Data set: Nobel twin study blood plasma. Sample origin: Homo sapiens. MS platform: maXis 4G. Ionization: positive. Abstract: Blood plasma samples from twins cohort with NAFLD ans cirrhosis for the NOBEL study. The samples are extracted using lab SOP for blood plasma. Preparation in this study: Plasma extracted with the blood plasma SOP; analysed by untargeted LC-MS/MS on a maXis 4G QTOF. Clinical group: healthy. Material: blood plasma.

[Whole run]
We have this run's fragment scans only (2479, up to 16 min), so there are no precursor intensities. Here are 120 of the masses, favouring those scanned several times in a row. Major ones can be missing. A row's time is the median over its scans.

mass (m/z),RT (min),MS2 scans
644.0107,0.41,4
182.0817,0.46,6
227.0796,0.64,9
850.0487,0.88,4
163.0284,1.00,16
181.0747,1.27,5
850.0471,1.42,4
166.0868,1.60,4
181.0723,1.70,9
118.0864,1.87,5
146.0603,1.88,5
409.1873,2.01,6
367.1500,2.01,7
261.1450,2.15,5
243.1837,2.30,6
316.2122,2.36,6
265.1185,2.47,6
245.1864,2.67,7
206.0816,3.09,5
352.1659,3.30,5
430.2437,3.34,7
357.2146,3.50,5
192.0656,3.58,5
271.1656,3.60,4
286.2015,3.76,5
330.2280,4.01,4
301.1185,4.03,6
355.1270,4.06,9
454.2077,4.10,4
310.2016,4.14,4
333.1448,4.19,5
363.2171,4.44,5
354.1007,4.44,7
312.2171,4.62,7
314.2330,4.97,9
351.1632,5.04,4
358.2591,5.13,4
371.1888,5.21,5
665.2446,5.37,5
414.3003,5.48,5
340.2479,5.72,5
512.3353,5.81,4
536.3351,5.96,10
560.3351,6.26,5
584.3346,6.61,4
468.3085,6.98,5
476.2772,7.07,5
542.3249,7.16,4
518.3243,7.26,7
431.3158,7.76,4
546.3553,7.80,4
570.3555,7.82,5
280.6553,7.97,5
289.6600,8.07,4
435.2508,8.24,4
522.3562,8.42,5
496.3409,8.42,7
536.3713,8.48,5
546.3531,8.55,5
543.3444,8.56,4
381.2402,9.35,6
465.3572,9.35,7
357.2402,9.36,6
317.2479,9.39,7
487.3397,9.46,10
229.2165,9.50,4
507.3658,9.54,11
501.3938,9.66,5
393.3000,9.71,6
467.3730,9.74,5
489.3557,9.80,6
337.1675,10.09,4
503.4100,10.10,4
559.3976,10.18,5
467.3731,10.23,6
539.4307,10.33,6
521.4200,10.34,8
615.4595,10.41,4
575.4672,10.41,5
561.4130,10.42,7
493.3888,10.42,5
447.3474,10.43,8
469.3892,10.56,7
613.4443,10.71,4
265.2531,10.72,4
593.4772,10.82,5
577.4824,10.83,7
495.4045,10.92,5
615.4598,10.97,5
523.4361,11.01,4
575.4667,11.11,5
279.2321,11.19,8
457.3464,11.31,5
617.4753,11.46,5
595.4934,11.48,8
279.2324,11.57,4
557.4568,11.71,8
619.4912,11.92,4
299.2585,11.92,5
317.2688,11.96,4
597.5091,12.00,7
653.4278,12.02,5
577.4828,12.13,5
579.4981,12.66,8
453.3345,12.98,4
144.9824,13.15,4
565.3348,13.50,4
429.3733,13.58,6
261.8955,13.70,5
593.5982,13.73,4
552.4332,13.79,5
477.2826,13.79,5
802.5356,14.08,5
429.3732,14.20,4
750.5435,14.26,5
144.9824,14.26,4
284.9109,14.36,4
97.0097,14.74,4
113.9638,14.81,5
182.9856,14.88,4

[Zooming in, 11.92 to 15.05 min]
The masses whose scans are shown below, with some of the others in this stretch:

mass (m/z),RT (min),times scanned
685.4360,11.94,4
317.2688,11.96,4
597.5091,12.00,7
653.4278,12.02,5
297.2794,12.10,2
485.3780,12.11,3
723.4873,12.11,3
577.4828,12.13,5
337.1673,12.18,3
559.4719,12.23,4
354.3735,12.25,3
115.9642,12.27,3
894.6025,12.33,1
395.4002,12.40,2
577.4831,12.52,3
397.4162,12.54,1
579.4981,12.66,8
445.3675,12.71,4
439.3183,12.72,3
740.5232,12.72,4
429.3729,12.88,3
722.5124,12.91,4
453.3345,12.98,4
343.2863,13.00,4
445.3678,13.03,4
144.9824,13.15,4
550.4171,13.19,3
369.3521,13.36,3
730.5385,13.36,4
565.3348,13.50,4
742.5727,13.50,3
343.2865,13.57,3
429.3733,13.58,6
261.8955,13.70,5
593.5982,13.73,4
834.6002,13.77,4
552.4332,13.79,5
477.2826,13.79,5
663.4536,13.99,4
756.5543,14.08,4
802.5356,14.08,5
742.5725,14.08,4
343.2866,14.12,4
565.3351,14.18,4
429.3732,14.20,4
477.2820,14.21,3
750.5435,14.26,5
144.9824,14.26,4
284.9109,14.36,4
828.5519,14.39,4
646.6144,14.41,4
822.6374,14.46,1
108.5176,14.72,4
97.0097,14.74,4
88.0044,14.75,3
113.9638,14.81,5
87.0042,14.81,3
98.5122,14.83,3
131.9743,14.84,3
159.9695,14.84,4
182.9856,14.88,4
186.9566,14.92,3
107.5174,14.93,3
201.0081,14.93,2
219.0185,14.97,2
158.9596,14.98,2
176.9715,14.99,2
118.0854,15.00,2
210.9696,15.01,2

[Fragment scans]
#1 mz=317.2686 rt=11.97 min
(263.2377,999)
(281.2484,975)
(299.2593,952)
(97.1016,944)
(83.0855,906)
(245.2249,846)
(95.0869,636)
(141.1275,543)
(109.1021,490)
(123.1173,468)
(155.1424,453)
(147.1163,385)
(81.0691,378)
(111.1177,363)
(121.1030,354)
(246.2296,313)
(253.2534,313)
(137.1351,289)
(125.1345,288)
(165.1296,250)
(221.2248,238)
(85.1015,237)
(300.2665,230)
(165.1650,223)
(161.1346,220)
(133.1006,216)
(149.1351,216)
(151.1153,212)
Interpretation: Composition C18H37O4+; not identified further. Likely class: Fatty Acyls.
Peaks:
299.2593 C18H35O3+ (loss of H2O)
281.2484 C18H33O2+ (loss of 2 H2O)
263.2377 C18H31O+ (loss of 3 H2O)
253.2534 C17H33O+ (loss of CH2O2 + H2O)
155.1424 C10H19O+ (loss of C8H18O3)
147.1163 C11H15+
141.1275 C9H17O+ (loss of C9H20O3)
133.1006 C10H13+
123.1173 C9H15+
111.1177 C8H15+
109.1021 C8H13+
97.1016 C7H13+
85.1015 C6H13+
83.0855 C6H11+
81.0691 C6H9+

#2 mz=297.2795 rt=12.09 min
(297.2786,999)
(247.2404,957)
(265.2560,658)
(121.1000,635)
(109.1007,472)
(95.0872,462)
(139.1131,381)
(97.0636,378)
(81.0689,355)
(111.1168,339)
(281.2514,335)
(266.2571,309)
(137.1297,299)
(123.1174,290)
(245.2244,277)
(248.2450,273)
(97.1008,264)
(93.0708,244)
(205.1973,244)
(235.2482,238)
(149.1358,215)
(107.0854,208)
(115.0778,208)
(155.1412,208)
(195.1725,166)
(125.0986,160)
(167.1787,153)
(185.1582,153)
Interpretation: Small ions: 123.1174 C9H15+, 111.1168 C8H15+, 109.1007 C8H13+, 97.1008 C7H13+.

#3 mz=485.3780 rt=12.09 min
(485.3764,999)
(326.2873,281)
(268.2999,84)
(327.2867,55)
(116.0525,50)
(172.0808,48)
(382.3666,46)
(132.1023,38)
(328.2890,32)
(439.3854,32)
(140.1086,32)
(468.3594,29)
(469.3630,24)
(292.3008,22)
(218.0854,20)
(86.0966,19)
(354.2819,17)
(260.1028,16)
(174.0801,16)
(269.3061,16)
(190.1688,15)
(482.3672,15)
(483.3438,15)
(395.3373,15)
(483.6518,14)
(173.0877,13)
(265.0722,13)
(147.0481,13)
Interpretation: Ion C27H53N2O3S+, likely [M+H]+ of C27H52N2O3S; structure open. Likely class: Carboxylic acids and derivatives.
Peaks:
485.3764 C27H53N2O3S+ precursor
382.3666 C24H48NO2+ (loss of C3H5NOS)
354.2819 C21H40NOS+ (loss of C6H13NO2)
326.2873 C20H40NS+ (loss of C7H13NO3)
292.3008 C20H38N+ (loss of C7H15NO3S)
268.2999 C18H38N+
218.0854 C9H16NO3S+
147.0481 C6H11O2S+
132.1023 C6H14NO2+
116.0525 C5H10NS+
86.0966 C5H12N+

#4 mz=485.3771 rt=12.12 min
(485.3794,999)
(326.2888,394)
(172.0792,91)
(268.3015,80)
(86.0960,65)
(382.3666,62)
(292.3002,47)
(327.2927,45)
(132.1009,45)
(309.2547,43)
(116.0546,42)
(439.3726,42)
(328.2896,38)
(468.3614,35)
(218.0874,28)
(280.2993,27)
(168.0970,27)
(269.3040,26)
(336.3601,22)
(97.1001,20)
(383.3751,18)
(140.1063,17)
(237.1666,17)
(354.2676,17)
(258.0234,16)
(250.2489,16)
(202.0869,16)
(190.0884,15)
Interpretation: Ion C27H53N2O3S+, likely [M+H]+ of C27H52N2O3S; structure open. Likely class: Carboxylic acids and derivatives.
Peaks:
485.3794 C27H53N2O3S+ precursor
439.3726 C26H51N2OS+ (loss of CH2O2)
382.3666 C24H48NO2+ (loss of C3H5NOS)
326.2888 C20H40NS+ (loss of C7H13NO3)
309.2547 C18H33N2O2+ (loss of C9H20OS)
292.3002 C20H38N+ (loss of C7H15NO3S)
280.2993 C19H38N+
237.1666 C15H25S+
172.0792 C8H14NOS+
140.1063 C8H14NO+
86.0960 C5H12N+

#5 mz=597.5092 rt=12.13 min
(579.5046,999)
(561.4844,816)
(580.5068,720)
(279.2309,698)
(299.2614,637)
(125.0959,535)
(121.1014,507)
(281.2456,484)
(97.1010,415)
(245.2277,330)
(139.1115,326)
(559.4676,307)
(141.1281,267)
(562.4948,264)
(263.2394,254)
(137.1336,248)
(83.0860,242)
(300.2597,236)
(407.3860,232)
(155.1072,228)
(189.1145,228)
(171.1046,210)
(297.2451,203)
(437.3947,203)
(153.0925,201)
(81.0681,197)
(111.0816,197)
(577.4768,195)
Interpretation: Best ion formula, uncertain: C36H69O6+.

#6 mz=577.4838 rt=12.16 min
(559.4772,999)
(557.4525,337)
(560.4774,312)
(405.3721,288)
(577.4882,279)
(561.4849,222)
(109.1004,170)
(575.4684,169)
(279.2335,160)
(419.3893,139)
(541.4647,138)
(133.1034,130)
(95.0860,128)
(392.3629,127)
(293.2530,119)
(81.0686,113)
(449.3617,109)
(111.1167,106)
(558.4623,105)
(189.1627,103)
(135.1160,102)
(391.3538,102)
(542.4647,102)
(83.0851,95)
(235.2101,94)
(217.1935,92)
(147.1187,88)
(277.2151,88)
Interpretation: Best ion formula, uncertain: C36H65O5+.

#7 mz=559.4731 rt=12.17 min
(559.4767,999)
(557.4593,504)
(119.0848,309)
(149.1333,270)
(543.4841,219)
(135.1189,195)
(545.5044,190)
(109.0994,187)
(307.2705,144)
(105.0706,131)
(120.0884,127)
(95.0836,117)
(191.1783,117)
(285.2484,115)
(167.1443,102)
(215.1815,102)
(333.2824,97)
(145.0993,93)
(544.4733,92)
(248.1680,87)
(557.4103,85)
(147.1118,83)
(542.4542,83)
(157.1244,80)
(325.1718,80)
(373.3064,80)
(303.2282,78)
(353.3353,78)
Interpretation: Small ions: 149.1333 C11H17+, 105.0706 C8H9+.

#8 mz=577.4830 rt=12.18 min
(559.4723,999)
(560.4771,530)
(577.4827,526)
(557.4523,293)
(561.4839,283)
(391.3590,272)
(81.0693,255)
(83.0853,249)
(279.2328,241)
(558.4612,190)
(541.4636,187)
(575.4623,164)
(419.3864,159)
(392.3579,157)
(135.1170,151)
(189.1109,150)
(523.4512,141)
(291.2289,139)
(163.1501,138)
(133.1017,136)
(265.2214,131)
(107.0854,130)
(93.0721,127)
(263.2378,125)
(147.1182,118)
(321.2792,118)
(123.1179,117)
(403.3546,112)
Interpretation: Composition C36H65O5+; not identified further. This scan alone may not settle the call.
Peaks:
577.4827 C36H65O5+ precursor
559.4723 C36H63O4+ (loss of H2O)
541.4636 C36H61O3+ (loss of 2 H2O)
523.4512 C36H59O2+ (loss of 3 H2O)
391.3590 C26H47O2+ (loss of C10H18O3)
321.2792 C21H37O2+
279.2328 C18H31O2+
263.2378 C18H31O+
135.1170 C10H15+
133.1017 C10H13+
123.1179 C9H15+
107.0854 C8H11+
83.0853 C6H11+
81.0693 C6H9+

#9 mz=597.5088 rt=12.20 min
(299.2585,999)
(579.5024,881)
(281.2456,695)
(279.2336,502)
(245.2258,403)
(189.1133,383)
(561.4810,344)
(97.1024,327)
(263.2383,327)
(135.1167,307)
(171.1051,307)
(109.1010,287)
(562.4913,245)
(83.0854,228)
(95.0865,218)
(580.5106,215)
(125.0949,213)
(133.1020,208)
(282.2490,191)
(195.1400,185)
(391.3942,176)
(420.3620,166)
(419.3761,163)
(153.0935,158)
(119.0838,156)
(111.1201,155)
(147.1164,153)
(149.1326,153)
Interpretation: Composition C36H69O6+; not identified further. This scan alone may not settle the call.

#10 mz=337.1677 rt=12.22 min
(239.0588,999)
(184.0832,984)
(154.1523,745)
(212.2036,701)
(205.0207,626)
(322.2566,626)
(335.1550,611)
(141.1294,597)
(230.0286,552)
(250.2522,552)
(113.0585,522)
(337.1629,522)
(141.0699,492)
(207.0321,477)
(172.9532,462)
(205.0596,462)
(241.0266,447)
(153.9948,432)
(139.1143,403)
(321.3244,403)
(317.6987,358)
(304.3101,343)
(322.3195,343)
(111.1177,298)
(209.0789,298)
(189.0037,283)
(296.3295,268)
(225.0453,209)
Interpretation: Small ions: 141.0699 C11H9+, 111.1177 C8H15+.

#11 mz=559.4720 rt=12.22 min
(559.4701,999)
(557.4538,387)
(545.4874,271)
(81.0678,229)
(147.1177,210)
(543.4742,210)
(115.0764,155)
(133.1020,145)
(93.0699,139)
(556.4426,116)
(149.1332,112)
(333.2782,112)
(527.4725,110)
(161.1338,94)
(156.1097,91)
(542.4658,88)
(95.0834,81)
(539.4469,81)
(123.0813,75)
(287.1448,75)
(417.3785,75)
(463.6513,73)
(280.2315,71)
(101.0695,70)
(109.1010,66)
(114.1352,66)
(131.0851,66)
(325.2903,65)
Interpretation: Best ion formula, uncertain: C36H63O4+.

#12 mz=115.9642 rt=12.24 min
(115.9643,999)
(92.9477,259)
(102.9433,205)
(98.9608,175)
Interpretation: Reads as inorganic or metal-containing ion. This scan alone may not settle the call.

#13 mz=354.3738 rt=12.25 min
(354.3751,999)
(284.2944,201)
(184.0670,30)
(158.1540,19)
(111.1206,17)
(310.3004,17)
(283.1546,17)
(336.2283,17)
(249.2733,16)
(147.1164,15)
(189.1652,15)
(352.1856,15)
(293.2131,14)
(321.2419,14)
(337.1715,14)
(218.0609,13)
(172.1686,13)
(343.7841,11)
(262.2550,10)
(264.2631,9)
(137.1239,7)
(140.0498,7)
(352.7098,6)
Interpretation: [M+H]+ of C23H47NO; a weak lead is N-undecyldodecanamide, CCCCCCCCCCCNC(=O)CCCCCCCCCCC or something close to it.
Peaks:
354.3751 C23H48NO+ precursor
284.2944 C18H38NO+ (loss of C5H10)
158.1540 C9H20NO+ (loss of C14H28)

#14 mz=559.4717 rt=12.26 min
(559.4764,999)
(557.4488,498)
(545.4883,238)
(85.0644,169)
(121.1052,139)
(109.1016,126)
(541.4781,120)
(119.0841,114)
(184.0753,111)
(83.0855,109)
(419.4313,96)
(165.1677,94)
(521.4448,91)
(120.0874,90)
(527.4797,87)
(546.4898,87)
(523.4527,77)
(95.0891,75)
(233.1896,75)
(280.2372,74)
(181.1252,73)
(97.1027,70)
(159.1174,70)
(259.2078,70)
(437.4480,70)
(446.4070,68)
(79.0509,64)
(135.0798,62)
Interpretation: Losses from the precursor: 2 H2O to 523.4527. Small ions: 159.1174 C12H15+, 109.1016 C8H13+, 83.0855 C6H11+.

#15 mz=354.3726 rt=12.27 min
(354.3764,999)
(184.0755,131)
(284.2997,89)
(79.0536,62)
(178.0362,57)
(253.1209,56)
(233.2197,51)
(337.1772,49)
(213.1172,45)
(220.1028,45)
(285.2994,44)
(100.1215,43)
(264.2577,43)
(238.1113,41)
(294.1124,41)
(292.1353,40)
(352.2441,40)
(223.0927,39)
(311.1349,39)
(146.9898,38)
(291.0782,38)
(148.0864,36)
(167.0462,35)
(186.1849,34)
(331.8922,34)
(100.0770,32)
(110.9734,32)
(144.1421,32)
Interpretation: Small ions: 148.0864 C8H10N3+, 79.0536 C6H7+.

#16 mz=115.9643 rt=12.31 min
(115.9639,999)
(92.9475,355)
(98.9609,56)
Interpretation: Reads as inorganic or metal-containing ion. This scan alone may not settle the call.

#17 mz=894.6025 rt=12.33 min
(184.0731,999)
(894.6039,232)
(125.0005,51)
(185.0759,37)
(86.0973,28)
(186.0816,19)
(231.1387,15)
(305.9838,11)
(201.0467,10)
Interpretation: Precursor ion composition C53H85NO8P+; no structure assigned.
Peaks:
894.6039 C53H85NO8P+ precursor
184.0731 C5H15NO4P+
125.0005 C2H6O4P+

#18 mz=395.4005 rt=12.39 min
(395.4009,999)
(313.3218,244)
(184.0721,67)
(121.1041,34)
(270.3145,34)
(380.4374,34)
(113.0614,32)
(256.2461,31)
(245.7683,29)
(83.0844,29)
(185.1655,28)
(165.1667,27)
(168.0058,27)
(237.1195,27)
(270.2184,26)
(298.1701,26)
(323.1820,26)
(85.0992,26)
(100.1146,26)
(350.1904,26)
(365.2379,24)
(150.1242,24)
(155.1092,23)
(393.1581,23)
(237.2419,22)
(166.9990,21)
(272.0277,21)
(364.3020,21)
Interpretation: Best ion formula, uncertain: C25H51N2O+. This scan alone may not settle the call.

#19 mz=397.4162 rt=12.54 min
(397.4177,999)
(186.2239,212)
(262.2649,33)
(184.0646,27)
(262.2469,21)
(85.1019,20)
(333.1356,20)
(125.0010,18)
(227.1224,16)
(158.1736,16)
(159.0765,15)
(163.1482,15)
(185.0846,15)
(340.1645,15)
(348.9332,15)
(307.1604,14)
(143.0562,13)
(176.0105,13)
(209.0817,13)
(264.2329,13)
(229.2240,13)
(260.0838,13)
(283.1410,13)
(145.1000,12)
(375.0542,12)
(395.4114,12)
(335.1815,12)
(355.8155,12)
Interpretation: Small ions: 163.1482 C12H19+, 159.0765 C6H11N2O3+, 85.1019 C6H13+.

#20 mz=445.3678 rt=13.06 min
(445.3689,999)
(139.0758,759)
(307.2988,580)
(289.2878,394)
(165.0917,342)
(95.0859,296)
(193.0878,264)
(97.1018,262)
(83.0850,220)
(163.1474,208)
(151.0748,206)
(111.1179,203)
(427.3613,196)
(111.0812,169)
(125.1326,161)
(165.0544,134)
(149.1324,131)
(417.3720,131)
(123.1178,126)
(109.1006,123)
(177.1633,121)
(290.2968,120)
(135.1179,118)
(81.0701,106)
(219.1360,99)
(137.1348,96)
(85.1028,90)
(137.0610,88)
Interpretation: Composition C29H49O3+; not identified further.
Peaks:
445.3689 C29H49O3+ precursor
417.3720 C28H49O2+ (loss of CO)
307.2988 C21H39O+ (loss of C8H10O2)
289.2878 C21H37+ (loss of C8H12O3)
177.1633 C13H21+
165.0917 C10H13O2+
165.0544 C9H9O3+
163.1474 C12H19+
151.0748 C9H11O2+
149.1324 C11H17+
139.0758 C8H11O2+
135.1179 C10H15+
125.1326 C9H17+
123.1178 C9H15+
111.1179 C8H15+
111.0812 C7H11O+
109.1006 C8H13+
97.1018 C7H13+
95.0859 C7H11+
83.0850 C6H11+
81.0701 C6H9+

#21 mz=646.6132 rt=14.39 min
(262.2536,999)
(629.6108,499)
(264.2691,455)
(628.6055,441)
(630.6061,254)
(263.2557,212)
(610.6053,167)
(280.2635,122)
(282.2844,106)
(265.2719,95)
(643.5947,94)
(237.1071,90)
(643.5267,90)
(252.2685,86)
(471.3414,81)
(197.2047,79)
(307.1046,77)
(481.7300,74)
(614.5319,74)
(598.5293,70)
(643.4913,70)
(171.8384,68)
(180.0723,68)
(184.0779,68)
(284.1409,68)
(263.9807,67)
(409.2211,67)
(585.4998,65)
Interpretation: Ion C42H80NO3+, likely [M+H]+ of C42H79NO3; structure open. Likely class: Sphingolipids.
Peaks:
629.6108 C42H79NO2+•
628.6055 C42H78NO2+ (loss of H2O)
280.2635 C18H34NO+
264.2691 C18H34N+
262.2536 C18H32N+
252.2685 C17H34N+

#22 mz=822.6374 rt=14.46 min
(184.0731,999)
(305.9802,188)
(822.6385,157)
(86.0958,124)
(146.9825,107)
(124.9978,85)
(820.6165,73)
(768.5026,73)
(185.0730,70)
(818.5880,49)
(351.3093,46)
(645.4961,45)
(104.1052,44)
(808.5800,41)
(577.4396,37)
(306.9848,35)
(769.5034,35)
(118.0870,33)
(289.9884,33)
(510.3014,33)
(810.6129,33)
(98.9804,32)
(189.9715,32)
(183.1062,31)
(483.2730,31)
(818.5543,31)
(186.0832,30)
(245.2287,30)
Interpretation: Lipid PC O-40:5 (C48H88NO7P, [M+H]+); chains and positions are not fixed.
Peaks:
822.6385 C48H89NO7P+ precursor
184.0731 C5H15NO4P+
86.0958 C5H12N+

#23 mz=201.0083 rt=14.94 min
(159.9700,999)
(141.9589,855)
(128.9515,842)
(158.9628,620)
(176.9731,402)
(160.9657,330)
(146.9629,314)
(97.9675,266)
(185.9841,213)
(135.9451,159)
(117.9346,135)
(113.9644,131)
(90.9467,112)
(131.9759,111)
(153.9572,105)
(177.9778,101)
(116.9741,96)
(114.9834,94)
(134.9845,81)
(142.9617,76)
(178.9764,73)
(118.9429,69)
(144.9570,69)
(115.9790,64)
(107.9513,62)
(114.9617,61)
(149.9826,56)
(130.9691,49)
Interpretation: Reads as inorganic or metal-containing ion.

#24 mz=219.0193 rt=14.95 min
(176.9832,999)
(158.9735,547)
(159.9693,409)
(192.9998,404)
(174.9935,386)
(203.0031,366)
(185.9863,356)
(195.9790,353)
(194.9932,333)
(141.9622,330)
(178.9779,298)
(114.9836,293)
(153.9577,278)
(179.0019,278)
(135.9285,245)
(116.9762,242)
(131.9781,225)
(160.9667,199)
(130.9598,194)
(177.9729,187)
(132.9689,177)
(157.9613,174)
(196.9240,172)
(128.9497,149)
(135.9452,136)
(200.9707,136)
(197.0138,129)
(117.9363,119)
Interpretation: Reads as inorganic or metal-containing ion.

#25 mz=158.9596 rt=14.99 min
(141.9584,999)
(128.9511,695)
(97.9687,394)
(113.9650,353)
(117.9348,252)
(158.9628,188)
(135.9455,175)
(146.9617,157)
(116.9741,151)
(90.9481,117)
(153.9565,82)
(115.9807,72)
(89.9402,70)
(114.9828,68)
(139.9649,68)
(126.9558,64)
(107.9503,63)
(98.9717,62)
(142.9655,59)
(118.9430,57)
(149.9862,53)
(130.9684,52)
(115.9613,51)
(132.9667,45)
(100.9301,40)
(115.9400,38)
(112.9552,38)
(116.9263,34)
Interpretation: Reads as inorganic or metal-containing ion.

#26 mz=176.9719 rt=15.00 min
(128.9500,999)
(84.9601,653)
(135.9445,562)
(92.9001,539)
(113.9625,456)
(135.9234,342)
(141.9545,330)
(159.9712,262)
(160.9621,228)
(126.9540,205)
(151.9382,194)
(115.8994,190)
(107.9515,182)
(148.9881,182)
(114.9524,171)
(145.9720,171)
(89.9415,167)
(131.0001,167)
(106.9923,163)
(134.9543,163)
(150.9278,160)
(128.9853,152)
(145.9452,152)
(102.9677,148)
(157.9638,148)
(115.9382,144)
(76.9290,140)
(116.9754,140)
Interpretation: Reads as inorganic or metal-containing ion.

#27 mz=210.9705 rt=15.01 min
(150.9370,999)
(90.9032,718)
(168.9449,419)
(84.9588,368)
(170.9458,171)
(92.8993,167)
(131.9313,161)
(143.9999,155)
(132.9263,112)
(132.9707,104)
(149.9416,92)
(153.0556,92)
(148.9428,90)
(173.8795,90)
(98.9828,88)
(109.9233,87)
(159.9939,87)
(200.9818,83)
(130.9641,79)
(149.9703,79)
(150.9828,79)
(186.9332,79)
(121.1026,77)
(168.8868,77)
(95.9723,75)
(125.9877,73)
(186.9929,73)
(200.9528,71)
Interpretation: Reads as inorganic or metal-containing ion.

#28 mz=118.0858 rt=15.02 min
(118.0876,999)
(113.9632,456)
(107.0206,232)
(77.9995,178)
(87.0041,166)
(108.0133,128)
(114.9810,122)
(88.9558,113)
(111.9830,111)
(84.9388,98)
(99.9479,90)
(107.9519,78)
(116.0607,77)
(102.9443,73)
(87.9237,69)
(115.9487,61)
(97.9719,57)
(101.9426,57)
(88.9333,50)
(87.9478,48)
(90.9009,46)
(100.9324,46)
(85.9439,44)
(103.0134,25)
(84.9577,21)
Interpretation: Best ion formula, uncertain: C5H12NO2+. This scan alone may not settle the call. Some main peaks are unassigned, so the spectrum may be mixed.

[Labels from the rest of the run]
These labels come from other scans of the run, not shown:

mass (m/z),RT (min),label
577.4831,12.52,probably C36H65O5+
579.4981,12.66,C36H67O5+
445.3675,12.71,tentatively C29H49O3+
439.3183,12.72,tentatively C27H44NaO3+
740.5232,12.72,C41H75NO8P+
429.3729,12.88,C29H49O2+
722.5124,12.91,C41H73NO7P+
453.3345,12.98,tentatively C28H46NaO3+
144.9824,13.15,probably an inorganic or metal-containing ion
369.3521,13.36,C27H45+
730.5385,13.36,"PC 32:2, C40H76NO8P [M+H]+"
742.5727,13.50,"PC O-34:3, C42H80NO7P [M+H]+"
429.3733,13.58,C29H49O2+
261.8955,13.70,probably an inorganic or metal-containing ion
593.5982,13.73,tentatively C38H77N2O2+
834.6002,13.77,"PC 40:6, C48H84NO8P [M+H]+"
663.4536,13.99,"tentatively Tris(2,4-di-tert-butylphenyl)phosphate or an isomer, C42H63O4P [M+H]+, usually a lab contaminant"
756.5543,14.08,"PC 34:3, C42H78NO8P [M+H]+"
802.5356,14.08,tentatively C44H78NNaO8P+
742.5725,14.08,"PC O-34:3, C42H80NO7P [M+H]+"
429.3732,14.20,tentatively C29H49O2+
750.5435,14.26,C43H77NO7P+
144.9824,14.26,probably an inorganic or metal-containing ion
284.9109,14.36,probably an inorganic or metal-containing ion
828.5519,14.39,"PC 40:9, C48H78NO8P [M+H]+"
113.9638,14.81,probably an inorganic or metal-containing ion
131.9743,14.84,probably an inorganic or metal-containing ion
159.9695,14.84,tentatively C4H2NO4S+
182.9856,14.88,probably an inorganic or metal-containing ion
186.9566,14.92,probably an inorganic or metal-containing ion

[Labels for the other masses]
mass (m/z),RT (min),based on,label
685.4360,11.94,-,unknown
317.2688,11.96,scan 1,C18H37O4+
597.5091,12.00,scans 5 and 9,tentatively C36H69O6+
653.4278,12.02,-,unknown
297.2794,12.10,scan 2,unknown
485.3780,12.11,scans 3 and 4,probably C27H52N2O3S [M+H]+
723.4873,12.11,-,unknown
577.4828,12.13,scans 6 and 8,tentatively C36H65O5+
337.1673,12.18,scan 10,unknown
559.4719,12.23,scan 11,tentatively C36H63O4+
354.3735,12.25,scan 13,"tentatively N-undecyldodecanamide or an isomer, C23H47NO [M+H]+"
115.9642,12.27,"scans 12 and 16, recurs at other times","probably an inorganic or metal-containing ion (perhaps background, or a peak's tail)"
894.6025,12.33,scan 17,C53H85NO8P+
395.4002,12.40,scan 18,tentatively C25H51N2O+
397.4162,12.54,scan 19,unknown
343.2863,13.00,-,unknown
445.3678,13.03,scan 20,C29H49O3+
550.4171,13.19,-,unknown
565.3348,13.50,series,"probably a PEG-type polymer or detergent, in a series 44.026 Da apart in neutral mass"
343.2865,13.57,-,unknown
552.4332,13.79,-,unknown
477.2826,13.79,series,"probably a PEG-type polymer or detergent, in a series 44.026 Da apart in neutral mass"
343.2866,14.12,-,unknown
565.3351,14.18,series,"probably a PEG-type polymer or detergent, in a series 44.026 Da apart in neutral mass"
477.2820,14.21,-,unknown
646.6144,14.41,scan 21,probably C42H79NO3 [M+H]+
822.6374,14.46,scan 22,"PC O-40:5, C48H88NO7P [M+H]+"
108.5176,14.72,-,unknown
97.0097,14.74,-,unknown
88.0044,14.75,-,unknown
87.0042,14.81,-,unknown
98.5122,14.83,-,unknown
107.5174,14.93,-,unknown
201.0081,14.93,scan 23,probably an inorganic or metal-containing ion
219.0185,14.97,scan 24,probably an inorganic or metal-containing ion
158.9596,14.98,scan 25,probably an inorganic or metal-containing ion
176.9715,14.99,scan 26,probably an inorganic or metal-containing ion
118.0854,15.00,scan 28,tentatively C5H12NO2+ (the spectrum may be mixed)
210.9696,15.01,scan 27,probably an inorganic or metal-containing ion